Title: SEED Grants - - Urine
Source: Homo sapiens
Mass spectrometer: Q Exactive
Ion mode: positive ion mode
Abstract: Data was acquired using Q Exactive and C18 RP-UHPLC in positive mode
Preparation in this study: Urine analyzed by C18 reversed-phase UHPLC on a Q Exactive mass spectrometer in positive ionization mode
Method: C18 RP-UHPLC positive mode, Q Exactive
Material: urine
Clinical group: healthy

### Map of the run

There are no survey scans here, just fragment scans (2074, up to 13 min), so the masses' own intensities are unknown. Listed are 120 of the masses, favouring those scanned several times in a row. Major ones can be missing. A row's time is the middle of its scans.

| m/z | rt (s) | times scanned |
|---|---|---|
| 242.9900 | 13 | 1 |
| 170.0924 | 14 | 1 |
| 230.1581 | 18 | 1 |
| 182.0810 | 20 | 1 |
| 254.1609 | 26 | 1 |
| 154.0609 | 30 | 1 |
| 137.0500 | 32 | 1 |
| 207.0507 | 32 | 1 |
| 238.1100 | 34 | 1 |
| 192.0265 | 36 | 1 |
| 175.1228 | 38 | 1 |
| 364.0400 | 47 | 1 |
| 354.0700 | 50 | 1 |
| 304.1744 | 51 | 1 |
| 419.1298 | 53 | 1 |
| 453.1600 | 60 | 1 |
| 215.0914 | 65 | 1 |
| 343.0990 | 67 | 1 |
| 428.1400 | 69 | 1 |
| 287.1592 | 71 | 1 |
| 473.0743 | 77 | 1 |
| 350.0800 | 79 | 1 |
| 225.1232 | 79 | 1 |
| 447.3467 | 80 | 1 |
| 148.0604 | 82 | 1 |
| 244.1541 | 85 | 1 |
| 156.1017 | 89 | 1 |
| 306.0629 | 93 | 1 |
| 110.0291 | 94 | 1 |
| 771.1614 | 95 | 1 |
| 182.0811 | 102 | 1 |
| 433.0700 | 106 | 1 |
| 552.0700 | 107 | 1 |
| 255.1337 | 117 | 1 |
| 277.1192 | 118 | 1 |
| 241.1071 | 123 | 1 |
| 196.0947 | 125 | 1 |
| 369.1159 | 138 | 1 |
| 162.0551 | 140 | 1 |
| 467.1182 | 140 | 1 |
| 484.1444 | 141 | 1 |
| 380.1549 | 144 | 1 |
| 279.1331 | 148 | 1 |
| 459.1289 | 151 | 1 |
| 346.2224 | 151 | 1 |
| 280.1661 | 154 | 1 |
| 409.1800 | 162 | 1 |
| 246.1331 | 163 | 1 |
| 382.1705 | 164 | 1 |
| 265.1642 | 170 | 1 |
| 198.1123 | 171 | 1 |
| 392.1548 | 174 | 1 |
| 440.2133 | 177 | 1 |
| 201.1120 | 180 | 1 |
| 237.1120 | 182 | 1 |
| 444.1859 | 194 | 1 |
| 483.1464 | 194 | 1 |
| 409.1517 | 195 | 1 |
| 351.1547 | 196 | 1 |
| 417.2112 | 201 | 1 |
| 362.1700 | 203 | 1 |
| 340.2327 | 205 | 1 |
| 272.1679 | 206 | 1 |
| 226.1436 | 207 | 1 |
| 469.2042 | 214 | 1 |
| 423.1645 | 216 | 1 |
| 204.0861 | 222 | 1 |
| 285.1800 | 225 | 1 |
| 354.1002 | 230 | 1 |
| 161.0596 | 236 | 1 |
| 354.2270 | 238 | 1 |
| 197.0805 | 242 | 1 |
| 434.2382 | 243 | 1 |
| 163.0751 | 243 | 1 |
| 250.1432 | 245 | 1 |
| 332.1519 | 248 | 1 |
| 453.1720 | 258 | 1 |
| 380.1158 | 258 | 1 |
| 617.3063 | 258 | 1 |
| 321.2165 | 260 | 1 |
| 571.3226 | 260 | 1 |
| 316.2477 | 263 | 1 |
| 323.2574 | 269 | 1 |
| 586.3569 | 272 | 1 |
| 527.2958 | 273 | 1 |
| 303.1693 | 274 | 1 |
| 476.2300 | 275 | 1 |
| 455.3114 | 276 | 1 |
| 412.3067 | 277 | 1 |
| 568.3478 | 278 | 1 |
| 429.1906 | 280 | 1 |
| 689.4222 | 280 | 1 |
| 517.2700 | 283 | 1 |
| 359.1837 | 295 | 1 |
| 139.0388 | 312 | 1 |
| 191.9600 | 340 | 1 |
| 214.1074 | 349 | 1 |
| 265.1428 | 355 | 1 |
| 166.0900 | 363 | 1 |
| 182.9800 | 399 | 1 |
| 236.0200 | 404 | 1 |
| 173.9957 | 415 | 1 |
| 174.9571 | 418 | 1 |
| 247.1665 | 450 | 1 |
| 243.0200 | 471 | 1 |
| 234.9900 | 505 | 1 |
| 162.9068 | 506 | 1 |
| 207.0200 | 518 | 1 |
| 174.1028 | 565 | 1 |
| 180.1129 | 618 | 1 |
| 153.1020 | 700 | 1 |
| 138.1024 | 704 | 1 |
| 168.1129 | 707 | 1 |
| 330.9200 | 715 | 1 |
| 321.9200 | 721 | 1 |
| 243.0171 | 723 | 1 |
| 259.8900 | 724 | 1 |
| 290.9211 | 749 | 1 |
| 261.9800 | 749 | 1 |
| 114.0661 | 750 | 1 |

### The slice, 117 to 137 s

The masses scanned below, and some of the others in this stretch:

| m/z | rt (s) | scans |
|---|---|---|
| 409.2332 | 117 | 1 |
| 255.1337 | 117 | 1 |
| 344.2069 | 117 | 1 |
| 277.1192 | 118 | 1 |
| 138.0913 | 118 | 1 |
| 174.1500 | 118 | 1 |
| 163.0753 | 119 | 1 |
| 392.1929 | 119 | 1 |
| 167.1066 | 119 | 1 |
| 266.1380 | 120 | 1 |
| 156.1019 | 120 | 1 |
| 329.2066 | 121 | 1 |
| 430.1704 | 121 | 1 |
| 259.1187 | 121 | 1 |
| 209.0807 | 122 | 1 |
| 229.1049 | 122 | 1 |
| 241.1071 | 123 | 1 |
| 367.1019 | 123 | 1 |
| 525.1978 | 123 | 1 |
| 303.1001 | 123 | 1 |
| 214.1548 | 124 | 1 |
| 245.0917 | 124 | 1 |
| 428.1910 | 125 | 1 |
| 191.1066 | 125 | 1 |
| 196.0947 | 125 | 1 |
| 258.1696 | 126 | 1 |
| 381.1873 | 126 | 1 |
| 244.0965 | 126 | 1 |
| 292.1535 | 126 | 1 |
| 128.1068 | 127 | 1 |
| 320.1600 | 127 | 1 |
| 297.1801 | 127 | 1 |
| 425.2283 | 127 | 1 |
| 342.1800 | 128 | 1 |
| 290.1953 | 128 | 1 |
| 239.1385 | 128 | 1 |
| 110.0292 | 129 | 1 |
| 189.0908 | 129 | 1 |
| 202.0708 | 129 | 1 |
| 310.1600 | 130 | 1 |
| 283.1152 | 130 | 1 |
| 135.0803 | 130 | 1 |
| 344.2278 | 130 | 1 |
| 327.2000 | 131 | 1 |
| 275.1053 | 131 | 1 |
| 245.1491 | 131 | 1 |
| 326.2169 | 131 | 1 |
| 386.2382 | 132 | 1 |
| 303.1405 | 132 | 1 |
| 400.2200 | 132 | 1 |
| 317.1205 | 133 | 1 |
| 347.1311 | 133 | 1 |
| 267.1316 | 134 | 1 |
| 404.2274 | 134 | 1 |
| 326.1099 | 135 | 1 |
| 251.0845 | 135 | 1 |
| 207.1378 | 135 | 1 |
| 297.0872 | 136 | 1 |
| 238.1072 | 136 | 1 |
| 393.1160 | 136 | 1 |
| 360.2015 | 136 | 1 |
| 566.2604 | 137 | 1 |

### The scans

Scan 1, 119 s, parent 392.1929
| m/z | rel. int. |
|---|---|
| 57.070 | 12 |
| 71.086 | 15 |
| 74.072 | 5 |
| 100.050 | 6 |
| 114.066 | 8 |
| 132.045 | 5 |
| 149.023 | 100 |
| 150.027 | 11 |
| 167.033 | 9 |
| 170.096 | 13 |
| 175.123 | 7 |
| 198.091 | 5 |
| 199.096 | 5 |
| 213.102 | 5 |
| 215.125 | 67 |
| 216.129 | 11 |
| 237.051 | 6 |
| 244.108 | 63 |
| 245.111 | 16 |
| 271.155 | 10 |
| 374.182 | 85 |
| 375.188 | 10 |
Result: Losses from the precursor: H2O to 374.182. Tentative formulas, best first: C18H26N5O5+ 0.58. The first would be C18H25N5O5 as [M+H]+. If C18H26N5O5+: assigned ions: 374.182 C18H24N5O4+, 244.108 C13H14N3O2+, 237.051 C10H9N2O5+, 213.102 C13H13N2O+, 199.096 C10H15O4+, 198.091 C13H12NO+, 175.123 C11H15N2+, 170.096 C12H12N+, 167.033 C8H7O4+, 149.023 C8H5O3+, 132.045 C8H6NO+, 114.066 C4H8N3O+, 100.050 C3H6N3O+, 71.086 C5H11+, 57.070 C4H9+.

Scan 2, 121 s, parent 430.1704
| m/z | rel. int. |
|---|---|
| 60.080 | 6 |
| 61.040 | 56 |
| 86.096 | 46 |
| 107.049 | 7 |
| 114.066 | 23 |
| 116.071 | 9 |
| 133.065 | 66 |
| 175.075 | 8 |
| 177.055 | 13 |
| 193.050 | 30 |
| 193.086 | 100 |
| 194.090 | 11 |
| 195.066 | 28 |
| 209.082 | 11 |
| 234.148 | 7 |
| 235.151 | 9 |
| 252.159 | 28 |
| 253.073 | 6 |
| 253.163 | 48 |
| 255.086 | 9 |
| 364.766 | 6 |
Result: Fragments with one fitting formula: 116.071 C5H10NO2+, 114.066 C4H8N3O+, 86.096 C5H12N+, 60.080 C3H10N+. Possible markers: 86.096 (leucine or isoleucine immonium).

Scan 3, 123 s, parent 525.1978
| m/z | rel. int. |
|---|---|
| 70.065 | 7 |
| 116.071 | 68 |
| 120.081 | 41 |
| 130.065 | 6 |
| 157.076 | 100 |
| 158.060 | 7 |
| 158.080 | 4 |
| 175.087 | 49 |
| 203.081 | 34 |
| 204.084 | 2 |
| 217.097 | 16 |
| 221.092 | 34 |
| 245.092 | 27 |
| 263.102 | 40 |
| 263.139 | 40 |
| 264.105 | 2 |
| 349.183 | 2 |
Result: Tentative composition C26H29N4O8+. (p = 0.65).
Peaks:
70.065: C4H8N+
116.071: C5H10NO2+
120.081: C8H10N+
130.065: C9H8N+
157.076: C10H9N2+
158.060: C10H8NO+
175.087: C10H11N2O+
203.081: C11H11N2O2+
217.097: C12H13N2O2+
221.092: C11H13N2O3+
245.092: C13H13N2O3+
263.102: C13H15N2O4+
263.139: C14H19N2O3+
Chance of each structure for C13H14N2O4 [2M+H]+:
CC(=O)N1C(C(=O)O)CC2(O)c3ccccc3NC12, p=0.21
2-acetamido-3-(1-hydroxyindol-3-yl)propanoic acid, CC(=O)NC(Cc1cn(O)c2ccccc12)C(=O)O, p=0.08
O-acetyl tryptophol, CC(=O)OC(=O)C(N)Cc1cn(O)c2ccccc12, p=0.03
none of these, p=0.68

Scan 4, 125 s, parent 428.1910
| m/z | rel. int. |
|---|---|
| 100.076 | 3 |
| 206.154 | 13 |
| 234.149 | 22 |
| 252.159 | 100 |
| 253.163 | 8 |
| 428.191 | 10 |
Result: Tentative composition C20H30NO9+. (p = 0.53).
Peaks:
206.154: C13H20NO+
234.149: C14H20NO2+
252.159: C14H22NO3+
428.191: C20H30NO9+ precursor

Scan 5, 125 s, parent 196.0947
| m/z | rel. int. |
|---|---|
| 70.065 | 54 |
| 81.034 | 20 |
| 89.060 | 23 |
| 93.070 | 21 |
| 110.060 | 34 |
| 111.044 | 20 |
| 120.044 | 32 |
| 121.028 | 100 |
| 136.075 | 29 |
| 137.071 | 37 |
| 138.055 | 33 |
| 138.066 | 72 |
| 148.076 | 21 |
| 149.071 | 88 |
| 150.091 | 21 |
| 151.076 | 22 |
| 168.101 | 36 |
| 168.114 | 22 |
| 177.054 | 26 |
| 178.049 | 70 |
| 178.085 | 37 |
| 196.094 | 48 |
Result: Losses from the precursor: H2O to 178.085, CO to 168.101. Fragments with one fitting formula: 138.055 C7H8NO2+, 137.071 C7H9N2O+, 89.060 C4H9O2+, 70.065 C4H8N+. Possible markers: 89.060 (polyethylene glycol unit), 70.065 (proline immonium).

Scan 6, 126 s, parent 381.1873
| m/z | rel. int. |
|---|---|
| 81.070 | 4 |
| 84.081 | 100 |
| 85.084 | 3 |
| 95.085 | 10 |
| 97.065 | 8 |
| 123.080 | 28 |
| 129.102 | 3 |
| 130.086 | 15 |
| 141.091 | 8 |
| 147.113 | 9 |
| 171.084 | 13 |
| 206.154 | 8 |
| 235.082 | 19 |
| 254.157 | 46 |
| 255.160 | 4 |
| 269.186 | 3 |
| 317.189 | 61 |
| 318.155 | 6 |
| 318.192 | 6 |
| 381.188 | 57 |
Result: Tentative formulas, best first: C16H33N2O4S2+ 0.56. The first would be C16H32N2O4S2 as [M+H]+. If C16H33N2O4S2+: fragment formulas: 318.155 C15H28NO2S2+, 317.189 C15H29N2O3S+, 254.157 C14H24NOS+, 235.082 C10H19O2S2+, 206.154 C13H20NO+, 171.084 C9H15OS+, 147.113 C6H15N2O2+, 141.091 C8H13O2+, 130.086 C6H12NO2+, 123.080 C8H11O+, 97.065 C6H9O+, 95.085 C7H11+, 84.081 C5H10N+, 81.070 C6H9+.

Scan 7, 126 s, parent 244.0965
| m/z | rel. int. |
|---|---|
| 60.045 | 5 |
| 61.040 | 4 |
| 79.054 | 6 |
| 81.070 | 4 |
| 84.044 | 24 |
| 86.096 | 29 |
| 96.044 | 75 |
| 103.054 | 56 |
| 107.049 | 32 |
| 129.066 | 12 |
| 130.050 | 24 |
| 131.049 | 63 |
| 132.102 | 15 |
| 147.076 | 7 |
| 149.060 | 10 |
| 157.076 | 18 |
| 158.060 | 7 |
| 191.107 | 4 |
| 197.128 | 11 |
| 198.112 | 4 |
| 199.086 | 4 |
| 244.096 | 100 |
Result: Likely formula C14H14NO3 ([M]+, ion C14H14NO3+). (p = 0.78).
Peaks:
60.045: C2H6NO+
79.054: C6H7+
81.070: C6H9+
84.044: C4H6NO+
96.044: C5H6NO+
103.054: C8H7+
107.049: C7H7O+
130.050: C5H8NO3+
131.049: C9H7O+
149.060: C9H9O2+ (loss of C5H5NO)
158.060: C10H8NO+ (loss of C4H6O2)
244.096: C14H14NO3+ precursor
Chance of each structure for C14H14NO3 [M]+:
2-(3-hydroxypyridin-1-ium-1-yl)-3-phenylpropanoate, O=C(O)C(Cc1ccccc1)[n+]1cccc(O)c1, p=0.46
none of these, p=0.54

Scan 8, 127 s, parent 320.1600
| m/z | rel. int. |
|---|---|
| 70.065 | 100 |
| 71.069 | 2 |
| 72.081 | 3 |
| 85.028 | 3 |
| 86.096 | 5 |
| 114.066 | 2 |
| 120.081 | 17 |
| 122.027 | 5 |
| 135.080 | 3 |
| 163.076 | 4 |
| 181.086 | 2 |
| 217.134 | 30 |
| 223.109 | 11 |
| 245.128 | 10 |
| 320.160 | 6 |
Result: [M+H]+ of C16H21N3O4; probably Pro-Phe-Gly, O=C(O)CNC(=O)C(Cc1ccccc1)NC(=O)C1CCCN1 or a near isomer. (p = 0.78). Likely class: Polypeptides.
Peaks:
70.065: C4H8N+
86.096: C5H12N+
120.081: C8H10N+
217.134: C13H17N2O+
223.109: C11H15N2O3+ (loss of C5H7NO)
245.128: C14H17N2O2+ (loss of C2H5NO2)
320.160: C16H22N3O4+ precursor

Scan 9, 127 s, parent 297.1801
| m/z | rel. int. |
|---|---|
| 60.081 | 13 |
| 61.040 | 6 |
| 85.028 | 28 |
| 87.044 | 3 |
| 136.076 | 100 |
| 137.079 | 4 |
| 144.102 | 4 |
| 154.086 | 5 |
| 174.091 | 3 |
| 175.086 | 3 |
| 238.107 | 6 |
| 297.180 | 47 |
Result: Tentative formulas, best first: C15H25N2O4+ 0.85. The first would be C15H24N2O4 as [M+H]+. If C15H25N2O4+: assigned product ions: 238.107 C12H16NO4+, 154.086 C8H12NO2+, 144.102 C7H14NO2+, 136.076 C8H10NO+, 85.028 C4H5O2+, 60.081 C3H10N+.

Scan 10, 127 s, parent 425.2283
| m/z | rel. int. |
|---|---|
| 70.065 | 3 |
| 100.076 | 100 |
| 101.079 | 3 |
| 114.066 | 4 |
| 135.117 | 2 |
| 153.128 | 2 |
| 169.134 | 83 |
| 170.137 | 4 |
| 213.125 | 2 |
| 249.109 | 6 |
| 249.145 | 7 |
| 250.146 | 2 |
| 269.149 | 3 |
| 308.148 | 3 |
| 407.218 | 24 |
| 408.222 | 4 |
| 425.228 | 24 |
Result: Losses from the precursor: H2O to 407.218. Tentative formulas, best first: C21H33N2O7+ 0.70; C22H29N6O3+ 0.09. The first would be C21H32N2O7 as [M+H]+. If C21H33N2O7+: assigned ions: 407.218 C21H31N2O6+, 249.145 C10H21N2O5+, 249.109 C9H17N2O6+, 169.134 C9H17N2O+, 100.076 C5H10NO+.

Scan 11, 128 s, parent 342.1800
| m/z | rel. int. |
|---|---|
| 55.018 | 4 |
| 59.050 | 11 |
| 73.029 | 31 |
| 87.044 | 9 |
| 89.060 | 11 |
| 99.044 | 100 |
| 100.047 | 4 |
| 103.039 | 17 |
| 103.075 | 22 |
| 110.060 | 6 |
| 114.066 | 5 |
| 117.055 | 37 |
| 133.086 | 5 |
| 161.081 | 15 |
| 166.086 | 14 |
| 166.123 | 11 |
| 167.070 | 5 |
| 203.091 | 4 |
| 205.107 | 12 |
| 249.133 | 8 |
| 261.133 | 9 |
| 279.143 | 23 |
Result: Fragments with one fitting formula: 166.123 C10H16NO+, 117.055 C5H9O3+, 110.060 C6H8NO+, 103.075 C5H11O2+, 103.039 C4H7O3+, 99.044 C5H7O2+, 89.060 C4H9O2+, 87.044 C4H7O2+, 73.029 C3H5O2+, 59.050 C3H7O+.

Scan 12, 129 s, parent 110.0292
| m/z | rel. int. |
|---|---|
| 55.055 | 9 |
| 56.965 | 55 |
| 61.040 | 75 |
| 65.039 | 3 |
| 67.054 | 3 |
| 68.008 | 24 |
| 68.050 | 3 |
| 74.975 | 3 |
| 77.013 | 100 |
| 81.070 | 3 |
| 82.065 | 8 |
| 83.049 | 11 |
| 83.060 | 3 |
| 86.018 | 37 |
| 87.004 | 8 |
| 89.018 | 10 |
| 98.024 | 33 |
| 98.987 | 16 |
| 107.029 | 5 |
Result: Not annotated.

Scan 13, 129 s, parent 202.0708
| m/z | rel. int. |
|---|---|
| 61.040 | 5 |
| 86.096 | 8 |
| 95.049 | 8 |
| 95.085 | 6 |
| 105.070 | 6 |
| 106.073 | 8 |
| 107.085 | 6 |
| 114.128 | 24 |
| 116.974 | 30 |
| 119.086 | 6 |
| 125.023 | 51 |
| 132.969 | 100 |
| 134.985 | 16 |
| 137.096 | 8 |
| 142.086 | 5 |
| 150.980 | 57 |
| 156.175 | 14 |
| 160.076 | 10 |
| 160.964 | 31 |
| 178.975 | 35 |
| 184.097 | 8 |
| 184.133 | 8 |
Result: Tentative composition C8H12NO5+. The call may need more than this one scan. Much of the strong signal is not assigned to this ion.

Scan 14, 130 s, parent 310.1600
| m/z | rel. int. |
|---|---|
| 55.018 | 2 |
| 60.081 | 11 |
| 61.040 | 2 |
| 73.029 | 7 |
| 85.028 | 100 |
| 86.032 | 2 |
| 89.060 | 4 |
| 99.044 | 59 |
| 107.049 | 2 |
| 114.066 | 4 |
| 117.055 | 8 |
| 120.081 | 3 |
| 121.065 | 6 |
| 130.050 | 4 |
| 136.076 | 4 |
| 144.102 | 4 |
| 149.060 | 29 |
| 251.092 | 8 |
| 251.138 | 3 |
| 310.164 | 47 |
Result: Fragments with one fitting formula: 121.065 C8H9O+, 117.055 C5H9O3+, 99.044 C5H7O2+, 85.028 C4H5O2+, 73.029 C3H5O2+, 60.081 C3H10N+. Possible markers: 85.028 (the acylcarnitine marker). Tentative formulas, best first: C11H24N3O7+ 0.40.

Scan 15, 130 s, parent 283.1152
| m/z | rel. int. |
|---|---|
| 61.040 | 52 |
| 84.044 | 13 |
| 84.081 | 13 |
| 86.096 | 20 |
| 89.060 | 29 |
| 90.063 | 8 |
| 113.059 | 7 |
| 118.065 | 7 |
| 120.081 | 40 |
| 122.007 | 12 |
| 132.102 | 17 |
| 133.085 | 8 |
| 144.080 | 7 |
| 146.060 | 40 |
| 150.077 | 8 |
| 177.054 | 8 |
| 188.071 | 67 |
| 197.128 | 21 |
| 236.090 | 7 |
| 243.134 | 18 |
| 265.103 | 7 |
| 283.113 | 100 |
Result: Fragments with one fitting formula: 144.080 C10H10N+, 132.102 C6H14NO2+, 120.081 C8H10N+, 118.065 C8H8N+, 89.060 C4H9O2+, 86.096 C5H12N+, 84.081 C5H10N+, 84.044 C4H6NO+. Possible markers: 120.081 (phenylalanine immonium), 89.060 (polyethylene glycol unit), 86.096 (leucine or isoleucine immonium).

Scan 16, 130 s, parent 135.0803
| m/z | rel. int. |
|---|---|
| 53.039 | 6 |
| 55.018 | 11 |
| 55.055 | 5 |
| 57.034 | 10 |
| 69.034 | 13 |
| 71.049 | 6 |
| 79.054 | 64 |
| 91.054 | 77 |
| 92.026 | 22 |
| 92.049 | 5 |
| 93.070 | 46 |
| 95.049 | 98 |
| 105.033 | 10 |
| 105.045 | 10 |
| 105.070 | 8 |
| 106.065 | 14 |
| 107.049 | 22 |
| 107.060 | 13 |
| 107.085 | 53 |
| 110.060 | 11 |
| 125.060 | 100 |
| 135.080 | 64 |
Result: Composition C9H11O+; not identified further. (p = 0.99).
Peaks:
53.039: C4H5+ (loss of C5H6O)
55.018: C3H3O+ (loss of C6H8)
55.055: C4H7+ (loss of C5H4O)
57.034: C3H5O+ (loss of C6H6)
69.034: C4H5O+ (loss of C5H6)
71.049: C4H7O+ (loss of C5H4)
79.054: C6H7+ (loss of C3H4O)
91.054: C7H7+ (loss of C2H4O)
92.026: C6H4O+•
93.070: C7H9+ (loss of C2H2O)
95.049: C6H7O+ (loss of C3H4)
105.033: C7H5O+ (loss of C2H6)
105.070: C8H9+ (loss of CH2O)
107.049: C7H7O+ (loss of C2H4)
107.085: C8H11+ (loss of CO)
135.080: C9H11O+ precursor

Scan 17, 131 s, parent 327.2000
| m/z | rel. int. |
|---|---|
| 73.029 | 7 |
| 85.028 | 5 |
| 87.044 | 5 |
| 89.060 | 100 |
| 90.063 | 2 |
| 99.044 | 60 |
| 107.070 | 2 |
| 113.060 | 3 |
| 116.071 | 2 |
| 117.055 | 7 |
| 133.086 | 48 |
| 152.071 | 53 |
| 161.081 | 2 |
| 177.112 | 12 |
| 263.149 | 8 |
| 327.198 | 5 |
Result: [M+H]+ of C14H30O8, probably heptaethylene glycol, OCCOCCOCCOCCOCCOCCOCCO. (p = 0.78). Likely class: Organooxygen compounds.
Peaks:
73.029: C3H5O2+
85.028: C4H5O2+
87.044: C4H7O2+
89.060: C4H9O2+ from *CCOCCO
99.044: C5H7O2+
117.055: C5H9O3+
133.086: C6H13O3+ from *CCOCCOCCO
177.112: C8H17O4+ from *CCOCCOCCOCCO
263.149: C12H23O6+
327.198: C14H31O8+ precursor
Chance of each structure for C14H30O8 [M+H]+:
heptaethylene glycol, OCCOCCOCCOCCOCCOCCOCCO, p=0.78
none of these, p=0.22

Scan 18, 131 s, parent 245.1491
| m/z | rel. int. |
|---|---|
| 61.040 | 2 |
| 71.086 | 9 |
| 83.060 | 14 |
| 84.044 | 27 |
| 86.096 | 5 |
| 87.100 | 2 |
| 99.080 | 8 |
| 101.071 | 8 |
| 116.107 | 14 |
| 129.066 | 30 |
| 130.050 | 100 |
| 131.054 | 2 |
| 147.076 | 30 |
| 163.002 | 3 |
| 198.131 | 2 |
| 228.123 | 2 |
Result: C11H20N2O4, [M+H]+, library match (level 2). SMILES CCCCCC(=O)NC(CCC(N)=O)C(=O)O.
Peaks:
71.086: C5H11+ from *CCCCC
83.060: C4H7N2+
84.044: C4H6NO+
99.080: C6H11O+ from *C(=O)CCCCC
101.071: C4H9N2O+
116.107: C6H14NO+ from *NC(=O)CCCCC
129.066: C5H9N2O2+
130.050: C5H8NO3+ from *C(CCC(N)=O)C(=O)O
147.076: C5H11N2O3+ from *NC(CCC(N)=O)C(=O)O
228.123: C11H18NO4+ (loss of NH3)

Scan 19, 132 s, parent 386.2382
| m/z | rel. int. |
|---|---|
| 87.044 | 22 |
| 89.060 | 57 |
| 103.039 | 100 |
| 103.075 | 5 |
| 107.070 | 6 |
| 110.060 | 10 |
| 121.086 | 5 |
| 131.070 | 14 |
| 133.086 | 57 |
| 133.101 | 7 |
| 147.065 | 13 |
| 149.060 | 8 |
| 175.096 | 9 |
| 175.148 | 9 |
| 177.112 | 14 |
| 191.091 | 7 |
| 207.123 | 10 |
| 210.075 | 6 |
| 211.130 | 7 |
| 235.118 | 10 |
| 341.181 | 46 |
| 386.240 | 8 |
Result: Probably not a sample metabolite as such: magnesium adduct ion, MgC18H36NO6+. (p = 0.56)

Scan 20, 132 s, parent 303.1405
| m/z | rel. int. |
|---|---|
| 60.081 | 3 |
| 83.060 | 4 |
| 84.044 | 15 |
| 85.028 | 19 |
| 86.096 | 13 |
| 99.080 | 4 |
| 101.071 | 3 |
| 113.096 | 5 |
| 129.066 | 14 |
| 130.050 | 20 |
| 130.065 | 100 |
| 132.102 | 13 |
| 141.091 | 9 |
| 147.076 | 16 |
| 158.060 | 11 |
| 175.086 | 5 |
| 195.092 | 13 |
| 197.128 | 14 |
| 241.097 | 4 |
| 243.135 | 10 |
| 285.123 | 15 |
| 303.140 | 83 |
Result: Fragments with one fitting formula: 113.096 C7H13O+, 86.096 C5H12N+, 85.028 C4H5O2+, 84.044 C4H6NO+. Possible markers: 85.028 (the acylcarnitine marker), 84.044 (glutamate or glutamine fragment).

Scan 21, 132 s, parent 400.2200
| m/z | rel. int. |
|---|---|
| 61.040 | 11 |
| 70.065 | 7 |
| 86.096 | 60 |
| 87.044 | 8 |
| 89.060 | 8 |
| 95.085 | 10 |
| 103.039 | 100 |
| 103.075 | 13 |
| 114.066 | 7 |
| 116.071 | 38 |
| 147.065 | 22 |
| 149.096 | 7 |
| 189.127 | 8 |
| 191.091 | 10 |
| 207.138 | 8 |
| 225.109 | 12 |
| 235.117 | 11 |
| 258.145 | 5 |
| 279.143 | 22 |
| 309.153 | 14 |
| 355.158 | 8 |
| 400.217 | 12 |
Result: Probably not a sample metabolite as such: magnesium adduct ion, MgC18H34NO7+. (p = 0.54)

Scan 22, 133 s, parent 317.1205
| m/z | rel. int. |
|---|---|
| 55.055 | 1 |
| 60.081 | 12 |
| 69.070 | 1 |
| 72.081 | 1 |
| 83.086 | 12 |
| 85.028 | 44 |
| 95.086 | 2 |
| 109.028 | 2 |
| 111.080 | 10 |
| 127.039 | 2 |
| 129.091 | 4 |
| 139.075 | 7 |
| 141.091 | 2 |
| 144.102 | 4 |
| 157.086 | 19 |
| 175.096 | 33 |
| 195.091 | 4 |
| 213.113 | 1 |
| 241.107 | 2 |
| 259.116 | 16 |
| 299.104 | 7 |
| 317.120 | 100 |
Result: Tentative composition C12H22NaO8+. (p = 0.63).
Peaks:
83.086: C6H11+
85.028: C4H5O2+
95.086: C7H11+
111.080: C7H11O+
127.039: C6H7O3+
129.091: C7H13O2+
139.075: C8H11O2+
141.091: C8H13O2+
157.086: C8H13O3+
175.096: C8H15O4+
241.107: C12H17O5+
259.116: C10H20NaO6+ (loss of C2H2O2)
317.120: C12H22NaO8+ precursor

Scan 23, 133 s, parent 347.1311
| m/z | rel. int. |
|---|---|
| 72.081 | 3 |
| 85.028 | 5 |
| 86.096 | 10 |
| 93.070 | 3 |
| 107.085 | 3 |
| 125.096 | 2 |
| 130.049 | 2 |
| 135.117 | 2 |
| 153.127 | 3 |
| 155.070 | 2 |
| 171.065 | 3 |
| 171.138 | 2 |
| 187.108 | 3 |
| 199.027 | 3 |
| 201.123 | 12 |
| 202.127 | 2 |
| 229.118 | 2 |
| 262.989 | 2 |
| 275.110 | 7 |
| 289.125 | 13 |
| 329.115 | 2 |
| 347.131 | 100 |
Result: Fragments with one fitting formula: 155.070 C8H11O3+, 135.117 C10H15+, 130.049 C5H8NO3+, 125.096 C8H13O+, 107.085 C8H11+, 93.070 C7H9+, 86.096 C5H12N+, 85.028 C4H5O2+, 72.081 C4H10N+. Possible markers: 86.096 (leucine or isoleucine immonium).

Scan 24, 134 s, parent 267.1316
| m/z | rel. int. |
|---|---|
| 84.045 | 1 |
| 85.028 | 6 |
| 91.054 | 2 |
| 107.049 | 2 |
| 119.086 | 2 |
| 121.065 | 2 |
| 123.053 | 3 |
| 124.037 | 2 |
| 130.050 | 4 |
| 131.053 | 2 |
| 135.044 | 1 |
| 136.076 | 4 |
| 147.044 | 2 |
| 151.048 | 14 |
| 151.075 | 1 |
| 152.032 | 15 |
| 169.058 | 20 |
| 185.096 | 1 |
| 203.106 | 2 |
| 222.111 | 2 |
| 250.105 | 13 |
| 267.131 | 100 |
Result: Appears at about the same time as scan 18, and the two masses fit one molecule, C11H20N2O4, as [M+H]+ there and [M+Na]+ here. Going by this scan only: [M+Na]+ of C11H20N2O4; probably hexanoylglutamine, CCCCCC(=O)NC(CCC(N)=O)C(=O)O or a near isomer. (p = 0.87). Likely class: Carboxylic acids and derivatives.
Peaks:
84.045: C4H6NO+
85.028: C4H5O2+
91.054: C7H7+
107.049: C7H7O+
119.086: C9H11+
121.065: C8H9O+
123.053: C4H8N2NaO+
124.037: C4H7NNaO2+
130.050: C5H8NO3+
135.044: C8H7O2+
136.076: C8H10NO+
147.044: C9H7O2+
151.048: C5H8N2NaO2+
151.075: C9H11O2+
152.032: C5H7NNaO3+
169.058: C5H10N2NaO3+ (loss of C6H10O)
250.105: C11H17NNaO4+ (loss of NH3)
267.131: C11H20N2NaO4+ precursor
Chance of each structure for C11H20N2O4 [M+Na]+:
hexanoylglutamine, CCCCCC(=O)NC(CCC(N)=O)C(=O)O, p=0.35
isocaproylglutamine, CC(C)CCC(=O)NC(CCC(N)=O)C(=O)O, p=0.07
none of these, p=0.58

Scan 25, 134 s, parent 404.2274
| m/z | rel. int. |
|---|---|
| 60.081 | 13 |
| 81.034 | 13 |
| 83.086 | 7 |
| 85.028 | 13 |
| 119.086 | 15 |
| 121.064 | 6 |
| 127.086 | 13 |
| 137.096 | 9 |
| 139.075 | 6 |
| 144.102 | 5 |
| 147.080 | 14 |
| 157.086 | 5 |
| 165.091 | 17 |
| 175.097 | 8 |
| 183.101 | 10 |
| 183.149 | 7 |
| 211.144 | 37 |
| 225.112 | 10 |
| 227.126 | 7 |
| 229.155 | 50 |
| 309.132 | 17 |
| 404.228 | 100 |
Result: Fragments with one fitting formula: 157.086 C8H13O3+, 144.102 C7H14NO2+, 137.096 C9H13O+, 127.086 C6H11N2O+, 119.086 C9H11+, 85.028 C4H5O2+, 83.086 C6H11+, 81.034 C5H5O+, 60.081 C3H10N+. Possible markers: 85.028 (the acylcarnitine marker).

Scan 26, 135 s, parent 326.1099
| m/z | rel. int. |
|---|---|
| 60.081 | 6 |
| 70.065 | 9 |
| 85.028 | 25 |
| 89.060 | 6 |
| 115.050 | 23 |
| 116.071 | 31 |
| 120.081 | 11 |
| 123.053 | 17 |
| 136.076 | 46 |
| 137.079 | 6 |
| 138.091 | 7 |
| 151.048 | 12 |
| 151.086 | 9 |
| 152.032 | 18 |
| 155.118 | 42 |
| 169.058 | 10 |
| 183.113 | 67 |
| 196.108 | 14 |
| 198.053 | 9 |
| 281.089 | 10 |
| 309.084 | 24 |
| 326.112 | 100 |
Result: Tentative composition C15H17N3NaO4+. (p = 0.56).
Peaks:
60.081: C3H10N+
70.065: C4H8N+
85.028: C4H5O2+
115.050: C4H7N2O2+
116.071: C5H10NO2+
120.081: C8H10N+
123.053: C4H8N2NaO+
136.076: C8H10NO+
138.091: C8H12NO+
151.048: C5H8N2NaO2+
151.086: C8H11N2O+
152.032: C5H7NNaO3+
169.058: C5H10N2NaO3+
183.113: C9H15N2O2+
196.108: C9H14N3O2+
198.053: C10H9NNaO2+
281.089: C14H14N2NaO3+ (loss of CH3NO)
309.084: C15H14N2NaO4+ (loss of NH3)
326.112: C15H17N3NaO4+ precursor
Chance of each structure for C15H17N3O4 [M+Na]+:
indol-3-ylacetylglutamine, NC(=O)CCC(NC(=O)Cc1c[nH]c2ccccc12)C(=O)O, p=0.35
none of these, p=0.65

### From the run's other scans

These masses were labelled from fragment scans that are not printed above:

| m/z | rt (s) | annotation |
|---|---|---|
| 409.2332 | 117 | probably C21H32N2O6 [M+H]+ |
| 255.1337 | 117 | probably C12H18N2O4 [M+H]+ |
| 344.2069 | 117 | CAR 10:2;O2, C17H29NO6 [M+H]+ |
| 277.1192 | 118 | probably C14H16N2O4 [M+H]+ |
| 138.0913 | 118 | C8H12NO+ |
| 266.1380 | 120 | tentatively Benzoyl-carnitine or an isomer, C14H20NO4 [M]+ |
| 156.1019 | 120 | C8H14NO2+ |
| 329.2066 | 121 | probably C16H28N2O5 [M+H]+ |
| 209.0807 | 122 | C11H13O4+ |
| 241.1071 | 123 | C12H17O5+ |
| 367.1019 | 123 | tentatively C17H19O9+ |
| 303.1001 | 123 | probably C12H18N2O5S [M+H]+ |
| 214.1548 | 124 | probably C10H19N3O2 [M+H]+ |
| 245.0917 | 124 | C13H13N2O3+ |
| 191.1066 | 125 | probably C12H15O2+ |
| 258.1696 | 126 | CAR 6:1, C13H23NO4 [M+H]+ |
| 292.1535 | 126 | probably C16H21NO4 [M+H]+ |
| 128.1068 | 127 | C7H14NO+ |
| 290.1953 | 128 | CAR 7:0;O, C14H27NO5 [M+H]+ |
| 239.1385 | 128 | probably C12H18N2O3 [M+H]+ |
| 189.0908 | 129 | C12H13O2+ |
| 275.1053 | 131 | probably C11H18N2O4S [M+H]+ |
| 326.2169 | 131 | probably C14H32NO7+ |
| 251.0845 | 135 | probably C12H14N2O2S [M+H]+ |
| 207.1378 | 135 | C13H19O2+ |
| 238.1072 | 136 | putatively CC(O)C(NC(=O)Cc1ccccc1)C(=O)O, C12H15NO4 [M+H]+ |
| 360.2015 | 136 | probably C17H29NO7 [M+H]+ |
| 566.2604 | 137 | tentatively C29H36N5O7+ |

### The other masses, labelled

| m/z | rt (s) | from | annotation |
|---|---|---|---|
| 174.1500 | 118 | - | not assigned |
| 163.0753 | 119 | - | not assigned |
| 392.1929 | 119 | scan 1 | not assigned |
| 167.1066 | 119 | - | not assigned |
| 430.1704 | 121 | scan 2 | not assigned |
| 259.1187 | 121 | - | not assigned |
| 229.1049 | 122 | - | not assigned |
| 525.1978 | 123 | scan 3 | tentatively C26H29N4O8+ |
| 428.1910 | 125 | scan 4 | tentatively C20H30NO9+ |
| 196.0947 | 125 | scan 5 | not assigned |
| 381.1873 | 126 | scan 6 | not assigned |
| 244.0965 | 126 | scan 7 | probably C14H14NO3 [M]+ |
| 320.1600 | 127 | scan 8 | likely Pro-Phe-Gly or an isomer, C16H21N3O4 [M+H]+ |
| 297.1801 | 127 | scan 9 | not assigned |
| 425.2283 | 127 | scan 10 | not assigned |
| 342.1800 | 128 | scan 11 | not assigned |
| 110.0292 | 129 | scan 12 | not assigned |
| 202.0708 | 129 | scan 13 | tentatively C8H12NO5+ (the spectrum may be mixed) |
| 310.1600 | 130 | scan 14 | not assigned |
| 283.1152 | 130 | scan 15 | not assigned |
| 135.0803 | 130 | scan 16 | C9H11O+ |
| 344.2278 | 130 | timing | probably [M+NH4]+ of the molecule that gives 327.2000 (likely heptaethylene glycol), usually a lab contaminant |
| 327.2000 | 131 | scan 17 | likely heptaethylene glycol, C14H30O8 [M+H]+, usually a lab contaminant |
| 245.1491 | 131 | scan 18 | putatively CCCCCC(=O)NC(CCC(N)=O)C(=O)O, C11H20N2O4 [M+H]+ |
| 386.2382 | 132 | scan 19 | probably a magnesium adduct ion, in a PEG-type series, so probably a contaminant |
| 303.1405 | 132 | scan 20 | not assigned |
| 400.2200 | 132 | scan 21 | probably a magnesium adduct ion |
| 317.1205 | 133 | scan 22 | tentatively C12H22NaO8+ |
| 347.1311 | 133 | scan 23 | not assigned |
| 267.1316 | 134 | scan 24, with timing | likely hexanoylglutamine or an isomer, C11H20N2O4 [M+Na]+, though it may just be [M+Na]+ of the molecule that gives 245.1491 (putatively CCCCCC(=O)NC(CCC(N)=O)C(=O)O) |
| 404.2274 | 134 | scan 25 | not assigned |
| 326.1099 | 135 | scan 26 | tentatively C15H17N3NaO4+ |
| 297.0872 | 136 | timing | probably [M+Na]+ of the molecule that gives 275.1053 (C11H18N2O4S) |
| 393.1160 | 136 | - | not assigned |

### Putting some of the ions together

- At 131 s, 2 masses probably come from one molecule, likely heptaethylene glycol (C14H30O8), usually a lab contaminant: 327.2000 [M+H]+ and 344.2278 [M+NH4]+.
- At 131 s, 2 masses probably come from one molecule, C11H18N2O4S: 275.1053 [M+H]+ and 297.0872 [M+Na]+.